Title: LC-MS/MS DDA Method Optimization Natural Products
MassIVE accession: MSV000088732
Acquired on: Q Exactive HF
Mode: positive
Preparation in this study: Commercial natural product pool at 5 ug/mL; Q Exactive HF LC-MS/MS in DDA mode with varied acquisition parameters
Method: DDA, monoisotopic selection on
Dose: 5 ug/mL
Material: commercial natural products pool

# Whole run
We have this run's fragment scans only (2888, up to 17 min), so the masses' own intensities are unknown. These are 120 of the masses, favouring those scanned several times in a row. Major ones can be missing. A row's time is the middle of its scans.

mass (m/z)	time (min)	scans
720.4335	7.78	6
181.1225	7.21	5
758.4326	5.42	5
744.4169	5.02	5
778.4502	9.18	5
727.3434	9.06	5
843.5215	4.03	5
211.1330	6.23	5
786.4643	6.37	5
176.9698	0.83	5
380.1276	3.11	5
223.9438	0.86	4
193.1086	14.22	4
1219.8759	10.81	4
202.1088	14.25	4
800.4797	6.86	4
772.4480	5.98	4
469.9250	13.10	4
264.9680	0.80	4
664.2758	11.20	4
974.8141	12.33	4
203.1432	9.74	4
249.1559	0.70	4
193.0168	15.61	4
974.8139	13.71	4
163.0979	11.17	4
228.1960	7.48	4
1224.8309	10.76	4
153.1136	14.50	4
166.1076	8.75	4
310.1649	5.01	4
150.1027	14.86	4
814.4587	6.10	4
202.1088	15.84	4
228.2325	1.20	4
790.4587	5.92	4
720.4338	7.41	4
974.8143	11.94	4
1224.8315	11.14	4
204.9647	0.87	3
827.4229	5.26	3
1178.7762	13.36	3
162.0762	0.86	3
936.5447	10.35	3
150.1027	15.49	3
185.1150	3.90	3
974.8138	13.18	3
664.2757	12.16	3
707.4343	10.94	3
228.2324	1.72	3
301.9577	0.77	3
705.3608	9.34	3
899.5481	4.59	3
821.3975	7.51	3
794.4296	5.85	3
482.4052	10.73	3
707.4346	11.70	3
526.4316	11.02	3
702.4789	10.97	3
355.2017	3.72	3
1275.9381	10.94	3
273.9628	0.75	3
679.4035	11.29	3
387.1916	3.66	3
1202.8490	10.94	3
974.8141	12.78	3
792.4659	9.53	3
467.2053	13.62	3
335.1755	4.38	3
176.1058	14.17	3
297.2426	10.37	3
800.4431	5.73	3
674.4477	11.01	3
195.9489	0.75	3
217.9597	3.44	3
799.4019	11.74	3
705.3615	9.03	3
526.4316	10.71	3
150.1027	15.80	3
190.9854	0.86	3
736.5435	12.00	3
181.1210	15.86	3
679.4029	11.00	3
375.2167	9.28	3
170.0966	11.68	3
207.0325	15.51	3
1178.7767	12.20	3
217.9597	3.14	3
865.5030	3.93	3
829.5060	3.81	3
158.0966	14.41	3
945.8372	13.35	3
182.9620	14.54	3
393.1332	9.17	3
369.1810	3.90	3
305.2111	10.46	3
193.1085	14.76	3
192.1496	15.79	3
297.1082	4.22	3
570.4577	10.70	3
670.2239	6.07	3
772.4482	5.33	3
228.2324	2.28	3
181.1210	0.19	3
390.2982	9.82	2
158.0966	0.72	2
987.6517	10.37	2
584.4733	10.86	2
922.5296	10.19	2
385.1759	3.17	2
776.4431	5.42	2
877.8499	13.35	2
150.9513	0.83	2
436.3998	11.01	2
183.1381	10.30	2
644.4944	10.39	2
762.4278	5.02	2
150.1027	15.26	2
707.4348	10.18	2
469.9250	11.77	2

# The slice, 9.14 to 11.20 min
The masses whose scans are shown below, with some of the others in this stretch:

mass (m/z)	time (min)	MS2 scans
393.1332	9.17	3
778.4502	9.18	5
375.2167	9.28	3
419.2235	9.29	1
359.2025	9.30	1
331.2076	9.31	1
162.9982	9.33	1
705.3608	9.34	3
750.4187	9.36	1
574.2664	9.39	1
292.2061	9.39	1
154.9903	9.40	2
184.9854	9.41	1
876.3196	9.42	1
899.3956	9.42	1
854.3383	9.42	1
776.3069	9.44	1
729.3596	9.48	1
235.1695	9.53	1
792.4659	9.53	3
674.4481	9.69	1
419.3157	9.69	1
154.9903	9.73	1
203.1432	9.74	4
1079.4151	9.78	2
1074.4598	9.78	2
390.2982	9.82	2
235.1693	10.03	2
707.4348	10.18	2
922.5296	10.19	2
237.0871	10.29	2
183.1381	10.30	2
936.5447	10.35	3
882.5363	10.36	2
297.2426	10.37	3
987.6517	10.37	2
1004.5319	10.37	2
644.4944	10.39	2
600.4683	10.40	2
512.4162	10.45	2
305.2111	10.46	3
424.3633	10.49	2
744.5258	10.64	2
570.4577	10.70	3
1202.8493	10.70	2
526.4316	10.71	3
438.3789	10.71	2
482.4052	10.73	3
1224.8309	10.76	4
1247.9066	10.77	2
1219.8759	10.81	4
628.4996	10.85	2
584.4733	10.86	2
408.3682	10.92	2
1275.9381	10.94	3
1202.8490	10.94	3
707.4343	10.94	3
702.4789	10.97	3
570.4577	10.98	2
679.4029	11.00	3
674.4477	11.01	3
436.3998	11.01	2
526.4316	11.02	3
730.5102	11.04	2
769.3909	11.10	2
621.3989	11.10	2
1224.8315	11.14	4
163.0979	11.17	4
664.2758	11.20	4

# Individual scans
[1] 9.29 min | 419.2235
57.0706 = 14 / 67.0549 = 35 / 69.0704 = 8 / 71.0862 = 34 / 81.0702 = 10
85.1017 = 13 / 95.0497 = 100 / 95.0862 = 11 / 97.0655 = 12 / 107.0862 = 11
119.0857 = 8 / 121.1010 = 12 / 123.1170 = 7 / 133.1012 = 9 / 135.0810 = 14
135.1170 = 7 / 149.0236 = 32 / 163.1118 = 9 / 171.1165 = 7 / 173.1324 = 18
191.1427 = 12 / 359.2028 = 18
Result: Precursor loses C2H4O2 to 359.2028. Low-mass fragments fit 173.1324 C13H17+, 163.1118 C11H15O+, 135.1170 C10H15+, 135.0810 C9H11O+, 133.1012 C10H13+, 123.1170 C9H15+, 121.1010 C9H13+, 119.0857 C9H11+, 95.0497 C6H7O+, 85.1017 C6H13+, 81.0702 C6H9+, 69.0704 C5H9+.

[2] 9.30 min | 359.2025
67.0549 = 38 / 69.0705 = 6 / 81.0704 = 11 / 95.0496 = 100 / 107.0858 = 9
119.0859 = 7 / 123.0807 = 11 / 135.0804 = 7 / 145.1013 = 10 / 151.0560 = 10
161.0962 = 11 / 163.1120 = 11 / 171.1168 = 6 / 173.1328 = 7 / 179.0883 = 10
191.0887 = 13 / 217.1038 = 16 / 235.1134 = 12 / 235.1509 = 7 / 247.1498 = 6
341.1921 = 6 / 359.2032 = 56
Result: Low-mass fragments fit 173.1328 C13H17+, 171.1168 C13H15+, 163.1120 C11H15O+, 145.1013 C11H13+, 135.0804 C9H11O+, 123.0807 C8H11O+, 119.0859 C9H11+, 107.0858 C8H11+, 95.0496 C6H7O+, 81.0704 C6H9+.

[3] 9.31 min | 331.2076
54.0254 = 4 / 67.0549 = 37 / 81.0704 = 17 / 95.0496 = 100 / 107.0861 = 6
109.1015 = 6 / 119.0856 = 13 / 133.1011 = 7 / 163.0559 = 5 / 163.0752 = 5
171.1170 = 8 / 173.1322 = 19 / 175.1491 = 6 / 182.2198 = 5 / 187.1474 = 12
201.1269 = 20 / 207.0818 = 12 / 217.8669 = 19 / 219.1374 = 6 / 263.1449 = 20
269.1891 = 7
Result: Ion formula probably C13H27N6O4+. The call may need more than this one scan.
Assigned peaks:
- 201.1269 C12H15N3+•
- 119.0856 C9H11+
- 109.1015 C8H13+
- 107.0861 C8H11+
- 95.0496 C6H7O+
- 81.0704 C6H9+
- 67.0549 C5H7+

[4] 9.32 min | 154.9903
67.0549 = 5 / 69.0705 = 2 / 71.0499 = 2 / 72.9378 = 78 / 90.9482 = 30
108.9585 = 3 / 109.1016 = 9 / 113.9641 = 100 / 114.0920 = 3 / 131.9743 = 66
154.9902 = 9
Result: Reads as inorganic or metal-containing ion.

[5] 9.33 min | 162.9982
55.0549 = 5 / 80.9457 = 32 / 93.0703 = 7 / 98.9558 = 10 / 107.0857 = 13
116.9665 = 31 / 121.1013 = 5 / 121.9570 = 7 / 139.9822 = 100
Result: Reads as inorganic or metal-containing ion. This scan alone may not settle the call.

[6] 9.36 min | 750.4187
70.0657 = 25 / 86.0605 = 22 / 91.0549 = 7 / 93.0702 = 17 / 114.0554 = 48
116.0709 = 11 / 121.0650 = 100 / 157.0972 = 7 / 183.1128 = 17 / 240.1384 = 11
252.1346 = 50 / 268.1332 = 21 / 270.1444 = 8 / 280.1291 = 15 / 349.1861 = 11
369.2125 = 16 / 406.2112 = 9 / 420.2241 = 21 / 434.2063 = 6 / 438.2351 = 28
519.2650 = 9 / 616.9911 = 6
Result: Ion formula probably C39H56N7O8+.
Assigned peaks:
- 438.2351 C20H32N5O6+
- 420.2241 C20H30N5O5+
- 369.2125 C15H27N7O4+•
- 349.1861 C16H29O8+
- 280.1291 C13H18N3O4+
- 270.1444 C12H20N3O4+
- 268.1332 C17H18NO2+
- 252.1346 C12H18N3O3+
- 240.1384 C16H18NO+
- 183.1128 C9H15N2O2+
- 157.0972 C7H13N2O2+
- 121.0650 C8H9O+
- 116.0709 C5H10NO2+
- 114.0554 C5H8NO2+
- 93.0702 C7H9+
- 91.0549 C7H7+
- 86.0605 C4H8NO+
- 70.0657 C4H8N+

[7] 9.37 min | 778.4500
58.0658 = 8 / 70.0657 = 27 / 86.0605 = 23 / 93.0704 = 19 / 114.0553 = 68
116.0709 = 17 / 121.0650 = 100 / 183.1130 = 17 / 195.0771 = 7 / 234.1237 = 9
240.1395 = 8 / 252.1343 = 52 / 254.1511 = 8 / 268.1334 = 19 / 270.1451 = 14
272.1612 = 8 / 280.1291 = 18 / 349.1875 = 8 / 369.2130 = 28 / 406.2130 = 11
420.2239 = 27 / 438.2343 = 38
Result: Low-mass fragments fit 121.0650 C8H9O+, 116.0709 C5H10NO2+, 114.0553 C5H8NO2+, 93.0704 C7H9+, 86.0605 C4H8NO+.

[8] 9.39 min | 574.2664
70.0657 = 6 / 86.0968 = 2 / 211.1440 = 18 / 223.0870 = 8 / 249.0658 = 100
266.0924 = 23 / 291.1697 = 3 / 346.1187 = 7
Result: Ion formula probably C31H36N5O6+.
Assigned peaks:
- 346.1187 C20H16N3O3+
- 266.0924 C15H12N3O2+
- 249.0658 C15H9N2O2+
- 223.0870 C14H11N2O+
- 211.1440 C11H19N2O2+
- 70.0657 C4H8N+

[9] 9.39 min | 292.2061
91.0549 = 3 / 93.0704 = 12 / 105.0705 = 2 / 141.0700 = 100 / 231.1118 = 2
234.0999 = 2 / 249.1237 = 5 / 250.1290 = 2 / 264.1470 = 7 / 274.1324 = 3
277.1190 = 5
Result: Composition C21H26N+; not identified further. Class: Naphthalenes. This scan alone may not settle the call.
Assigned peaks:
- 141.0700 C11H9+
- 93.0704 C7H9+

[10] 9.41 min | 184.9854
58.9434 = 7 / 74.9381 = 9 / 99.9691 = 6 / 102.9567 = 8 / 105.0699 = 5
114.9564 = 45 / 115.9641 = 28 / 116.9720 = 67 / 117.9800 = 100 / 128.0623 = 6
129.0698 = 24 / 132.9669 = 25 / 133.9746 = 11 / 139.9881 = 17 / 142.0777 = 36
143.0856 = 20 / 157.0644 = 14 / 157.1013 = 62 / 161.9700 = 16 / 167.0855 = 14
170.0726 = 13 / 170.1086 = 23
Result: Reads as inorganic or metal-containing ion.

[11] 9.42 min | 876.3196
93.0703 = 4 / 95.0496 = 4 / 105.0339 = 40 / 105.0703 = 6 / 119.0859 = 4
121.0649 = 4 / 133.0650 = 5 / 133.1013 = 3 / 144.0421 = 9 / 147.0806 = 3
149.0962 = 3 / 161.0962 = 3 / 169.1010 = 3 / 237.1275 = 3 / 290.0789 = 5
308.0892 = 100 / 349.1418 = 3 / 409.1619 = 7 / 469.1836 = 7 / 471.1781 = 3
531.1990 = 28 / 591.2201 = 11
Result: [M+Na]+ of C47H51NO14; best candidate, uncertain: Paclitaxel, CC(=O)OC1C(=O)C2(C)C(O)CC3OCC3(OC(C)=O)C2C(OC(=O)c2ccccc2)C2(O)CC(OC(=O)C(O)C(NC(=O)c3ccccc3)c3ccccc3)C(C)=C1C2(C)C. Class: Prenol lipids.
Structure candidates for C47H51NO14 [M+Na]+, most likely first:
- Paclitaxel, CC(=O)OC1C(=O)C2(C)C(O)CC3OCC3(OC(C)=O)C2C(OC(=O)c2ccccc2)C2(O)CC(OC(=O)C(O)C(NC(=O)c3ccccc3)c3ccccc3)C(C)=C1C2(C)C 0.56
- CC(=O)OC1C(=O)C2(C)C(O)CC3OCC3(OC(=O)c3ccccc3)C2C(OC(C)=O)C2(O)CC(OC(=O)C(O)C(NC(=O)c3ccccc3)c3ccccc3)C(C)=C1C2(C)C 0.05
- CC(=O)OC1C(=O)C2(C)C(O)CC(OC(C)=O)C3(CO3)C2C(OC(=O)c2ccccc2)C2(O)CC(OC(=O)C(O)C(NC(=O)c3ccccc3)c3ccccc3)C(C)=C1C2(C)C 0.04
- other 0.35
Assigned peaks:
- 591.2201 C31H36NaO10+
- 531.1990 C29H32NaO8+
- 469.1836 C24H30NaO8+
- 409.1619 C22H26NaO6+
- 308.0892 C16H15NNaO4+
- 290.0789 C16H13NNaO3+
- 144.0421 C7H7NNaO+
- 133.0650 C9H9O+
- 119.0859 C9H11+
- 105.0703 C8H9+
- 105.0339 C7H5O+
- 95.0496 C6H7O+

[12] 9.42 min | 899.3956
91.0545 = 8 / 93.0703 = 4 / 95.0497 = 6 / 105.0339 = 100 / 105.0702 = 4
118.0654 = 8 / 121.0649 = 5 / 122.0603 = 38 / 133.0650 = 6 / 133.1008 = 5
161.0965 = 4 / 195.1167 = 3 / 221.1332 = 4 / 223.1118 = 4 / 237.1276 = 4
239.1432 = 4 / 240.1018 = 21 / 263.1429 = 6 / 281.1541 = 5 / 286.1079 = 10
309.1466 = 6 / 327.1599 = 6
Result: [M+NH4]+ of C49H55NO14; a weak lead is CCCC(=O)OC12COC1CC(O)C1(C)C(=O)C(OC(C)=O)C3=C(C)C(OC(=O)C(O)C(NC(=O)c4ccccc4)c4ccccc4)CC(O)(C(OC(=O)c4ccccc4)C21)C3(C)C or something close to it. Class: Prenol lipids.
Assigned peaks:
- 327.1599 C20H23O4+
- 286.1079 C16H16NO4+
- 281.1541 C19H21O2+
- 263.1429 C19H19O+
- 240.1018 C15H14NO2+
- 237.1276 C17H17O+
- 133.1008 C10H13+
- 133.0650 C9H9O+
- 122.0603 C7H8NO+
- 121.0649 C8H9O+
- 118.0654 C8H8N+
- 105.0339 C7H5O+
- 95.0497 C6H7O+
- 93.0703 C7H9+
- 91.0545 C7H7+

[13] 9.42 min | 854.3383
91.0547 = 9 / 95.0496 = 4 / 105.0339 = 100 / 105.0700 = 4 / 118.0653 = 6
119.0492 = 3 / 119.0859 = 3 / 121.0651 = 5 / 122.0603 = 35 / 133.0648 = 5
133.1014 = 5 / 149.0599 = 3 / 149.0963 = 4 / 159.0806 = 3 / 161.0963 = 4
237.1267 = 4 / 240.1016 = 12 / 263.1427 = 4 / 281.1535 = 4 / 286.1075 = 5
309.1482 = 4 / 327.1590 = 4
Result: Appears at about the same time as scan 11, and the two masses fit one molecule, C47H51NO14, as [M+Na]+ there and [M+H]+ here. [M+H]+ of C47H51NO14; best candidate, uncertain: Paclitaxel, CC(=O)OC1C(=O)C2(C)C(O)CC3OCC3(OC(C)=O)C2C(OC(=O)c2ccccc2)C2(O)CC(OC(=O)C(O)C(NC(=O)c3ccccc3)c3ccccc3)C(C)=C1C2(C)C.
Structure candidates for C47H51NO14 [M+H]+, most likely first:
- Paclitaxel, CC(=O)OC1C(=O)C2(C)C(O)CC3OCC3(OC(C)=O)C2C(OC(=O)c2ccccc2)C2(O)CC(OC(=O)C(O)C(NC(=O)c3ccccc3)c3ccccc3)C(C)=C1C2(C)C 0.53
- CC(=O)OC1C(=O)C2(C)C(O)CC3OCC3(OC(=O)c3ccccc3)C2C(OC(C)=O)C2(O)CC(OC(=O)C(O)C(NC(=O)c3ccccc3)c3ccccc3)C(C)=C1C2(C)C 0.05
- other 0.42
Assigned peaks:
- 286.1075 C16H16NO4+
- 240.1016 C15H14NO2+
- 133.1014 C10H13+
- 133.0648 C9H9O+
- 122.0603 C7H8NO+
- 121.0651 C8H9O+
- 118.0653 C8H8N+
- 105.0700 C8H9+
- 105.0339 C7H5O+
- 91.0547 C7H7+

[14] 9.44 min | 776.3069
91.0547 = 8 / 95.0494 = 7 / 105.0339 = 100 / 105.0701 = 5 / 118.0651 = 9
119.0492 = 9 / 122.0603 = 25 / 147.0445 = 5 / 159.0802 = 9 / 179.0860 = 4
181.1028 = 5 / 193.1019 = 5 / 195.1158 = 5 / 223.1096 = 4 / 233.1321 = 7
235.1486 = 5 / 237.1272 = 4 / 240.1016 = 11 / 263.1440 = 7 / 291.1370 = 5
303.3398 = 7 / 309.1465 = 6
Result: Ion formula probably C45H46NO11+.
Structure candidates, most likely first:
- CC(=O)OC1C2=C(C)C(OC(=O)C(O)C(NC(=O)c3ccccc3)c3ccccc3)CC(O)(C(OC(=O)c3ccccc3)c3ccccc3C1OC(C)=O)C2(C)C as [M+H]+ 0.14
- C=C1C2=CC(=O)C3(C)C(O)CC4OCC4(OC(C)=O)C3C(OC(=O)c3ccccc3)C(O)(CC1OC(=O)C(O)C(NC(=O)c1ccccc1)c1ccccc1)C2(C)C as [M+H-H2O]+ 0.07
- other 0.79
Assigned peaks:
- 263.1440 C19H19O+
- 240.1016 C15H14NO2+
- 237.1272 C17H17O+
- 235.1486 C18H19+
- 233.1321 C18H17+
- 193.1019 C15H13+
- 179.0860 C14H11+
- 159.0802 C11H11O+
- 147.0445 C9H7O2+
- 122.0603 C7H8NO+
- 119.0492 C8H7O+
- 118.0651 C8H8N+
- 105.0701 C8H9+
- 105.0339 C7H5O+
- 95.0494 C6H7O+
- 91.0547 C7H7+

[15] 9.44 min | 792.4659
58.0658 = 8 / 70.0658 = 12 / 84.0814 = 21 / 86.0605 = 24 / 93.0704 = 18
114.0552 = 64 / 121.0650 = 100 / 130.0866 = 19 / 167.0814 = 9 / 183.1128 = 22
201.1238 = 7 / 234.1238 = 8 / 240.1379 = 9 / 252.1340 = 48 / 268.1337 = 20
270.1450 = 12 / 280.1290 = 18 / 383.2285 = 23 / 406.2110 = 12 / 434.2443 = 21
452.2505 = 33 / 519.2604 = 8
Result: Low-mass fragments fit 167.0814 C8H11N2O2+, 130.0866 C6H12NO2+, 121.0650 C8H9O+, 114.0552 C5H8NO2+, 93.0704 C7H9+, 86.0605 C4H8NO+.

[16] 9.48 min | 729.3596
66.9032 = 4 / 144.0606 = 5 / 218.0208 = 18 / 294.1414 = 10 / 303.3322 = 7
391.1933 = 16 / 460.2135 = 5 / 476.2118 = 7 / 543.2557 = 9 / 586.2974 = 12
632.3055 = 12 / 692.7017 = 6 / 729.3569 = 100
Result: Ion C37H50N6NaO8+, likely [M+Na]+ of C37H50N6O8; structure open.
Structure candidates for C37H50N6O8 [M+Na]+, most likely first:
- CCCC=CC=CC(=O)NC(Cc1ccccc1)C(=O)NC1COC(=O)C2CCCN2C(=O)C(C)NC(=O)C(C)N(C)C(=O)C2CCCN2C1=O (in silico) 0.14
- other 0.86
Assigned peaks:
- 729.3569 C37H50N6NaO8+ precursor
- 632.3055 C32H43N5NaO7+ loss of C5H7NO
- 586.2974 C28H43N4NaO8+•
- 476.2118 C20H31N5NaO7+
- 460.2135 C28H30NO5+
- 294.1414 C9H20N5O6+

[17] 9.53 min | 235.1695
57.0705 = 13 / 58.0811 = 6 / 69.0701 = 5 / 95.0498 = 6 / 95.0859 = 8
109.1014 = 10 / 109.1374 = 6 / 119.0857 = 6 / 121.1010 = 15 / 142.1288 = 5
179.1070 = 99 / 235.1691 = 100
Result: [M+H]+ of C15H22O2; a weak lead is 3,5-Ditert-butyl-4-hydroxybenzaldehyde, CC(C)(C)c1cc(C=O)cc(C(C)(C)C)c1O or something close to it.
Structure candidates for C15H22O2 [M+H]+, most likely first:
- 3,5-Ditert-butyl-4-hydroxybenzaldehyde, CC(C)(C)c1cc(C=O)cc(C(C)(C)C)c1O 0.41
- 3,5-Di-tert-butylsalicylaldehyde, CC(C)(C)c1cc(C=O)c(O)c(C(C)(C)C)c1 0.06
- other 0.53
Assigned peaks:
- 235.1691 C15H23O2+ precursor
- 179.1070 C11H15O2+ loss of C4H8
- 121.1010 C9H13+
- 119.0857 C9H11+
- 109.1014 C8H13+
- 95.0859 C7H11+
- 95.0498 C6H7O+
- 69.0701 C5H9+
- 57.0705 C4H9+

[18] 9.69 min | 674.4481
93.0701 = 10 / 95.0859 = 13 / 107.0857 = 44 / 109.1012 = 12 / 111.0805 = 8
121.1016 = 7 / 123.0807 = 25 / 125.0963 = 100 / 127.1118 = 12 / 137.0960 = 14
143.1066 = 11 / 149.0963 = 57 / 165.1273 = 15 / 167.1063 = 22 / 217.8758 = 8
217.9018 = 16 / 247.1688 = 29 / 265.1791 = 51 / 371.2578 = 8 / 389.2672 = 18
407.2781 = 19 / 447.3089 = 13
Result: [M+NH4]+ of C35H60O11; a weak lead is Monensin B, COC(C(C)C(=O)O)C(C)C1OC2(CCC(C)(C3CCC(C)(C4OC(C5OC(O)(CO)C(C)CC5C)CC4C)O3)O2)CC(O)C1C or something close to it. Class: Fatty Acyls.
Structure candidates for C35H60O11 [M+NH4]+, most likely first:
- Monensin B, COC(C(C)C(=O)O)C(C)C1OC2(CCC(C)(C3CCC(C)(C4OC(C5OC(O)(CO)C(C)CC5C)CC4C)O3)O2)CC(O)C1C 0.24
- CCC1(C2OC(C3OC(O)(CO)C(C)CC3C)CC2C)CCC(C2(C)CCC3(CC(O)C(C)C(C(C)C(O)C(C)C(=O)O)O3)O2)O1 0.05
- other 0.71
Assigned peaks:
- 247.1688 C16H23O2+
- 167.1063 C10H15O2+
- 165.1273 C11H17O+
- 149.0963 C10H13O+
- 143.1066 C8H15O2+
- 137.0960 C9H13O+
- 127.1118 C8H15O+
- 125.0963 C8H13O+
- 123.0807 C8H11O+
- 121.1016 C9H13+
- 111.0805 C7H11O+
- 109.1012 C8H13+
- 107.0857 C8H11+
- 95.0859 C7H11+
- 93.0701 C7H9+

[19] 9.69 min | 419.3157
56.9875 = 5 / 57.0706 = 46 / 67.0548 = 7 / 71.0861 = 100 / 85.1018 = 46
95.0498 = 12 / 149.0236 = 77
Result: Ion C26H43O4+, likely [M+H]+ of C26H42O4; structure open. Class: Benzene and substituted derivatives.
Assigned peaks:
- 149.0236 C8H5O3+
- 95.0498 C6H7O+
- 85.1018 C6H13+
- 71.0861 C5H11+
- 67.0548 C5H7+
- 57.0706 C4H9+

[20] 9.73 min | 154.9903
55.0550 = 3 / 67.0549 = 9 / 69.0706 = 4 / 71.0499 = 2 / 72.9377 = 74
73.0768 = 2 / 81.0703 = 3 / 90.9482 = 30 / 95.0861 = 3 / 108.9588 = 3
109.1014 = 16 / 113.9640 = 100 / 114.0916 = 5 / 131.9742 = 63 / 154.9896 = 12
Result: Reads as inorganic or metal-containing ion.

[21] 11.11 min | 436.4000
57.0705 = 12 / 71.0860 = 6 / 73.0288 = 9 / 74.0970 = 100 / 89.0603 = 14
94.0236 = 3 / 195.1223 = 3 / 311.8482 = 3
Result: Ion formula probably C24H54NO5+. Class: Organooxygen compounds.
Assigned peaks:
- 73.0288 C3H5O2+
- 71.0860 C5H11+
- 57.0705 C4H9+

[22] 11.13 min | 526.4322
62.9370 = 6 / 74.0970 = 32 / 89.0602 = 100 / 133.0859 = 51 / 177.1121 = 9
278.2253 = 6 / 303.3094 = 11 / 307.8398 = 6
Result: Ion formula probably C27H60NO8+. Class: Organooxygen compounds.

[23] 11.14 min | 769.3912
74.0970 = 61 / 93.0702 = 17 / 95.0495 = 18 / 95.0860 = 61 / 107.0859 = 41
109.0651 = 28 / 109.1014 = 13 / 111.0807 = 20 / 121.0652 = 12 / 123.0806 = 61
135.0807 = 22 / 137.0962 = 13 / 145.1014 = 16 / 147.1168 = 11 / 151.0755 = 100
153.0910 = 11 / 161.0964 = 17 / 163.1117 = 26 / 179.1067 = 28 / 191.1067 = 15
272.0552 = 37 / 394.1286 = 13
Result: Ion C41H57N2O12+, likely [M+H]+ of C41H56N2O12; structure open.
Structure candidates for C41H56N2O12 [M+H]+, most likely first:
- CCN(CC)C(=O)COc1cc2c(O)c3c(O)c(C)c4c(c13)C(=O)C(C)(OC=CC(OC)C(C)C(O)C(C)C(O)C(C)C(O)C(C)C=CC=C(C)C(=O)N2)O4 0.29
- CCCNCc1c2c(O)c3c(O)c(C)c4c(c3c1O)C(=O)C(C)(OC=CC(OC)C(C)C(OC(C)=O)C(C)C(O)C(C)C(O)C(C)C=CC=C(C)C(=O)N2)O4 0.07
- other 0.64
Assigned peaks:
- 394.1286 C22H20NO6+
- 272.0552 C14H10NO5+
- 191.1067 C12H15O2+
- 179.1067 C11H15O2+
- 163.1117 C11H15O+
- 161.0964 C11H13O+
- 153.0910 C9H13O2+
- 151.0755 C9H11O2+
- 147.1168 C11H15+
- 145.1014 C11H13+
- 137.0962 C9H13O+
- 135.0807 C9H11O+
- 123.0806 C8H11O+
- 121.0652 C8H9O+
- 111.0807 C7H11O+
- 109.1014 C8H13+
- 109.0651 C7H9O+
- 107.0859 C8H11+
- 95.0860 C7H11+
- 95.0495 C6H7O+
- 93.0702 C7H9+
- 74.0970 C4H12N+

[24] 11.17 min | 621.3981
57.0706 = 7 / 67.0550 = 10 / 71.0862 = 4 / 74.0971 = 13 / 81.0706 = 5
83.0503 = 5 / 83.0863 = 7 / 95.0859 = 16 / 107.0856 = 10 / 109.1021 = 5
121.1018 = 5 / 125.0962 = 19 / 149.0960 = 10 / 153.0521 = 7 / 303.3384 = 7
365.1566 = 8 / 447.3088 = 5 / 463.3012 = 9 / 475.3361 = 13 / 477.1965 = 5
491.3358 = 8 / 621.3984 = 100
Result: Ion formula probably C35H57O9+. This scan alone may not settle the call.
Assigned peaks:
- 621.3984 C35H57O9+ precursor
- 149.0960 C10H13O+
- 125.0962 C8H13O+
- 121.1018 C9H13+
- 109.1021 C8H13+
- 107.0856 C8H11+
- 95.0859 C7H11+
- 83.0863 C6H11+
- 81.0706 C6H9+
- 71.0862 C5H11+
- 67.0550 C5H7+
- 57.0706 C4H9+

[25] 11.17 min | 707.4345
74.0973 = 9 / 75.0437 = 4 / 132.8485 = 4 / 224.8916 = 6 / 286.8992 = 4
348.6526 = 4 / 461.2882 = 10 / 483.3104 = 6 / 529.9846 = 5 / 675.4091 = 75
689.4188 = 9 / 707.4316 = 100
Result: Ion C37H64NaO11+, likely [M+Na]+ of C37H64O11; structure open. This scan alone may not settle the call.
Structure candidates for C37H64O11 [M+Na]+, most likely first:
- CCC1(C2OC(C3OC(O)(CO)C(C)CC3C)CC2C)CCC(C2(C)CCC3(CC(O)C(C)C(C(C)C(OC)C(C)C(=O)OC)O3)O2)O1 0.21
- CCC(C(=O)O)C(OC)C(C)C1OC2(CCC(C)(C3CCC(CC)(C4OC(C5OC(O)(CO)C(C)CC5C)CC4C)O3)O2)CC(O)C1C 0.05
- CCC1(C2OC(C3OC(CO)(OC)C(C)CC3C)CC2C)CCC(C2(C)CCC3(CC(O)C(C)C(C(C)C(OC)C(C)C(=O)O)O3)O2)O1 0.04
- CCC1(C2OC(C3OC(O)(CO)C(C)CC3C)CC2C)CCC(C2(C)CCC3(CC(OC)C(C)C(C(C)C(OC)C(C)C(=O)O)O3)O2)O1 0.04
- CCC1(C2OC(C3OC(O)(CO)C(C)CC3C)CC2C)CCC(C2(C)CCC3(CC(O)C(C)C(C(C)C(CCCC(=O)O)OC)O3)O2)O1 0.04
- other 0.62
Assigned peaks:
- 707.4316 C37H64NaO11+ precursor
- 675.4091 C36H60NaO10+ loss of CH4O
- 461.2882 C25H42NaO6+
- 75.0437 C3H7O2+

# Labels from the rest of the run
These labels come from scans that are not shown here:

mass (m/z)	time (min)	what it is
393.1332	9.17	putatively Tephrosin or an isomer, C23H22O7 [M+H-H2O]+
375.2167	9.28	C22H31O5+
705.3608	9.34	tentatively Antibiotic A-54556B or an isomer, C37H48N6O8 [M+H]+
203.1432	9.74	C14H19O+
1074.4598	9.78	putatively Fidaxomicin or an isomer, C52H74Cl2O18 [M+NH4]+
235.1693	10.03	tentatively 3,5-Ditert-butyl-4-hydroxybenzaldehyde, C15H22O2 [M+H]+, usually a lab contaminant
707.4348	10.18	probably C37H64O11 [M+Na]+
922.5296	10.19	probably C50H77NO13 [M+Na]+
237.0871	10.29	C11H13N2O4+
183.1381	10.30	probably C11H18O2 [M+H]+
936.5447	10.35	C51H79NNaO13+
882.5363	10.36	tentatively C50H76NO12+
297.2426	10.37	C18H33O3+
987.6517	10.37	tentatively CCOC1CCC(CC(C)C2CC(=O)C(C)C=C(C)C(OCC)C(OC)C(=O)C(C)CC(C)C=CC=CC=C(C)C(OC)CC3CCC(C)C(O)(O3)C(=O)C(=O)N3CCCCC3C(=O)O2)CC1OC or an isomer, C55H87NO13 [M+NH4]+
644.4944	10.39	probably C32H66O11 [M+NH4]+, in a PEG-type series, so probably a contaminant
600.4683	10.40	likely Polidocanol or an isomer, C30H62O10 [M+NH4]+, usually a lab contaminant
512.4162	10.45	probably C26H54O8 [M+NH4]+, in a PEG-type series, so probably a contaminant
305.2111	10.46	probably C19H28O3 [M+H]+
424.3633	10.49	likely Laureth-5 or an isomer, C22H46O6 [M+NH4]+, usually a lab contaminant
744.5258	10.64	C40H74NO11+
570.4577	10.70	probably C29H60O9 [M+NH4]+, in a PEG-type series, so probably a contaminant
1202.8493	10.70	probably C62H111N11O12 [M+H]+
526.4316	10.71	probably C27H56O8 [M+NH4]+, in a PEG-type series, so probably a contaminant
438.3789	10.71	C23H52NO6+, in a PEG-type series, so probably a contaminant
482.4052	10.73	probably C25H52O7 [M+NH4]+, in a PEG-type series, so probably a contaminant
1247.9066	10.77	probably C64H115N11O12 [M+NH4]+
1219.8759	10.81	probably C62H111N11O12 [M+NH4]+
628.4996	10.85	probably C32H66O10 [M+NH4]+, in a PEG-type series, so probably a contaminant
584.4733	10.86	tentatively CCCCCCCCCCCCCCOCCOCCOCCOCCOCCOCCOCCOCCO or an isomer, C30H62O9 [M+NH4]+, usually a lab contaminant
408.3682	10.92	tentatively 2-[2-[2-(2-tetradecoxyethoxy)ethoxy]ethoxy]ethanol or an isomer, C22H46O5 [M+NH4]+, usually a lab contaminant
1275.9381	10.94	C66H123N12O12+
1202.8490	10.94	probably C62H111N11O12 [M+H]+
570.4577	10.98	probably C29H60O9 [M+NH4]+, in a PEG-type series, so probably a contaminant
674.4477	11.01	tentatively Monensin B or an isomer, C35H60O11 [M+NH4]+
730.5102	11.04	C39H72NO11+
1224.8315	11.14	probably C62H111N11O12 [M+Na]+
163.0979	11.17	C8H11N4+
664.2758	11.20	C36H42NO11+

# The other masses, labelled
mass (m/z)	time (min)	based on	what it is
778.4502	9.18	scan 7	unknown
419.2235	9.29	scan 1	unknown
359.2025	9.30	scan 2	unknown
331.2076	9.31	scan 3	tentatively C13H27N6O4+
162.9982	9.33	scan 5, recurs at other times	probably an inorganic or metal-containing ion (perhaps background, or a peak's tail)
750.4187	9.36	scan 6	tentatively C39H56N7O8+
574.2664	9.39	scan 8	tentatively C31H36N5O6+
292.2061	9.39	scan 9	probably C21H26N+
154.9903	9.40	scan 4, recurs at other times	probably an inorganic or metal-containing ion (perhaps background, or a peak's tail)
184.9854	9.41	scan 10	probably an inorganic or metal-containing ion
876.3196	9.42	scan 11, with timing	probably [M+Na]+ of the molecule that gives 854.3383 (tentatively Paclitaxel)
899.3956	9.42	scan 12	tentatively CCCC(=O)OC12COC1CC(O)C1(C)C(=O)C(OC(C)=O)C3=C(C)C(OC(=O)C(O)C(NC(=O)c4ccccc4)c4ccccc4)CC(O)(C(OC(=O)c4ccccc4)C21)C3(C)C or an isomer, C49H55NO14 [M+NH4]+
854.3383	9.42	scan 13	tentatively Paclitaxel, C47H51NO14 [M+H]+
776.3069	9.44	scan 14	tentatively C45H46NO11+
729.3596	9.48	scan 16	probably C37H50N6O8 [M+Na]+
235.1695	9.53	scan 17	tentatively 3,5-Ditert-butyl-4-hydroxybenzaldehyde or an isomer, C15H22O2 [M+H]+, usually a lab contaminant
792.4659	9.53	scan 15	unknown
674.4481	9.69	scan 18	tentatively Monensin B or an isomer, C35H60O11 [M+NH4]+
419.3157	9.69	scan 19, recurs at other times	probably C26H42O4 [M+H]+ (perhaps background, or a peak's tail)
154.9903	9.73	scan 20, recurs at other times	probably an inorganic or metal-containing ion (perhaps background, or a peak's tail)
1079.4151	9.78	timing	probably [M+Na]+ of the molecule that gives 1074.4598 (putatively Fidaxomicin or an isomer)
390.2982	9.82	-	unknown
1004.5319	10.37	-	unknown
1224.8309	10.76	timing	probably [M+Na]+ of the molecule that gives 1202.8493 (C62H111N11O12)
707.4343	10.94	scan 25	probably C37H64O11 [M+Na]+
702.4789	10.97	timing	probably [M+NH4]+ of the molecule that gives 707.4343 (C37H64O11)
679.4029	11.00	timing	probably [M+Na]+ of the molecule that gives 674.4477 (tentatively Monensin B or an isomer)
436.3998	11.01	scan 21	tentatively C24H54NO5+, in a PEG-type series, so probably a contaminant
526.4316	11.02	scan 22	tentatively C27H60NO8+, in a PEG-type series, so probably a contaminant
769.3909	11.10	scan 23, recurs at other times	probably C41H56N2O12 [M+H]+ (perhaps background, or a peak's tail)
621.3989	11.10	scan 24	tentatively C35H57O9+

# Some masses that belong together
- At 9.42 min, 2 masses probably come from one molecule, tentatively Paclitaxel (C47H51NO14): 854.3383 [M+H]+ and 876.3196 [M+Na]+.
- At 9.78 min, 2 masses probably come from one molecule, putatively Fidaxomicin or an isomer (C52H74Cl2O18): 1074.4598 [M+NH4]+ and 1079.4151 [M+Na]+.
- At 10.70 min, 2 masses probably come from one molecule, C62H111N11O12: 1202.8493 [M+H]+ and 1224.8309 [M+Na]+.
- At 10.94 min, 2 masses probably come from one molecule, C37H64O11: 707.4343 [M+Na]+ and 702.4789 [M+NH4]+.
- At 11.01 min, 2 masses probably come from one molecule, tentatively Monensin B or an isomer (C35H60O11): 674.4477 [M+NH4]+ and 679.4029 [M+Na]+.